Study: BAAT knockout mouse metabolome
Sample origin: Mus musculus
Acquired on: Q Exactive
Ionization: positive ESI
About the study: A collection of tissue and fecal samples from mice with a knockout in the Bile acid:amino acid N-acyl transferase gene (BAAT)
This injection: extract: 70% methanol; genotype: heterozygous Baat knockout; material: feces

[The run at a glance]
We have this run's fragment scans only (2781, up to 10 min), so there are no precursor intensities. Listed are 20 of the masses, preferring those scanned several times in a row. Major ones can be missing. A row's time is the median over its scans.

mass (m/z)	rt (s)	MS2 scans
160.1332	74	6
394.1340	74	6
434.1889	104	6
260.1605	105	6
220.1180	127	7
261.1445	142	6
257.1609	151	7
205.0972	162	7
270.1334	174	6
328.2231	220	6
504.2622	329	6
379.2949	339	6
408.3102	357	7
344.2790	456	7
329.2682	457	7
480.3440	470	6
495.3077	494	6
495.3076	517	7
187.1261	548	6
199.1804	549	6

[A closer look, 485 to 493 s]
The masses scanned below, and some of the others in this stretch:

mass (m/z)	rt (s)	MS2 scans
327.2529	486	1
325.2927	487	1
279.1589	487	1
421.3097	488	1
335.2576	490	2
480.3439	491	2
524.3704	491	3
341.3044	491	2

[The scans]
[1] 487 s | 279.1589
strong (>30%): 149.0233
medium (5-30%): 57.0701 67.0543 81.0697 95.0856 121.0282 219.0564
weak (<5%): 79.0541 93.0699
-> Formula C16H22O4, ion [M+H]+. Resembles Dibutyl phthalate (CCCCOC(=O)c1ccccc1C(=O)OCCCC) but not peak for peak; possibly an isomer. Class: Benzenoids > Benzene and substituted derivatives.
Fragment ions:
57.0701 C4H9+
67.0543 C5H7+
79.0541 C6H7+
81.0697 C6H9+
95.0856 C7H11+
121.0282 C7H5O2+
149.0233 C8H5O3+

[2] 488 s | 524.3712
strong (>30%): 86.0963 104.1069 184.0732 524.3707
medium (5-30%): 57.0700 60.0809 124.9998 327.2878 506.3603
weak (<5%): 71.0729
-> Lipid: LPC 18:0 (C26H54NO7P, [M+H]+). The spectrum gives chain length, not branching or attachment site.
Fragment ions:
57.0700 C4H9+
60.0809 C3H10N+
86.0963 C5H12N+
104.1069 C5H14NO+
124.9998 C2H6O4P+
184.0732 C5H15NO4P+
327.2878 C20H39O3+
506.3603 C26H53NO6P+
524.3707 C26H55NO7P+ precursor

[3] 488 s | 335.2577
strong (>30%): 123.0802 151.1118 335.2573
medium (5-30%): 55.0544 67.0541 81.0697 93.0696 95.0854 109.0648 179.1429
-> Ion formula C21H35O3+; adduct and structure open.
Fragment ions:
55.0544 C4H7+
67.0541 C5H7+
81.0697 C6H9+
93.0696 C7H9+
95.0854 C7H11+
109.0648 C7H9O+
123.0802 C8H11O+
151.1118 C10H15O+
179.1429 C12H19O+
335.2573 C21H35O3+ precursor

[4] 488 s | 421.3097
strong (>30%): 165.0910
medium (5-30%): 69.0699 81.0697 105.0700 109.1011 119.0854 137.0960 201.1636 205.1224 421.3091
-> Tentative composition C29H41O2+.
Fragment ions:
69.0699 C5H9+
81.0697 C6H9+
105.0700 C8H9+
109.1011 C8H13+
119.0854 C9H11+
137.0960 C9H13O+
165.0910 C10H13O2+
201.1636 C15H21+
205.1224 C13H17O2+
421.3091 C29H41O2+ precursor

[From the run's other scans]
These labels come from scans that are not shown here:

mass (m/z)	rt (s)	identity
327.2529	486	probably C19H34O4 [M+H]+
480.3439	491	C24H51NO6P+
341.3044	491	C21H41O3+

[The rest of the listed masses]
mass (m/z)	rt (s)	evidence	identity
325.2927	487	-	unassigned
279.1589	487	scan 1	tentatively Dibutyl phthalate or an isomer, C16H22O4 [M+H]+, usually a lab contaminant
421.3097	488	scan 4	tentatively C29H41O2+
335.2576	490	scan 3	C21H35O3+
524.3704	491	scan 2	LPC 18:0, C26H54NO7P [M+H]+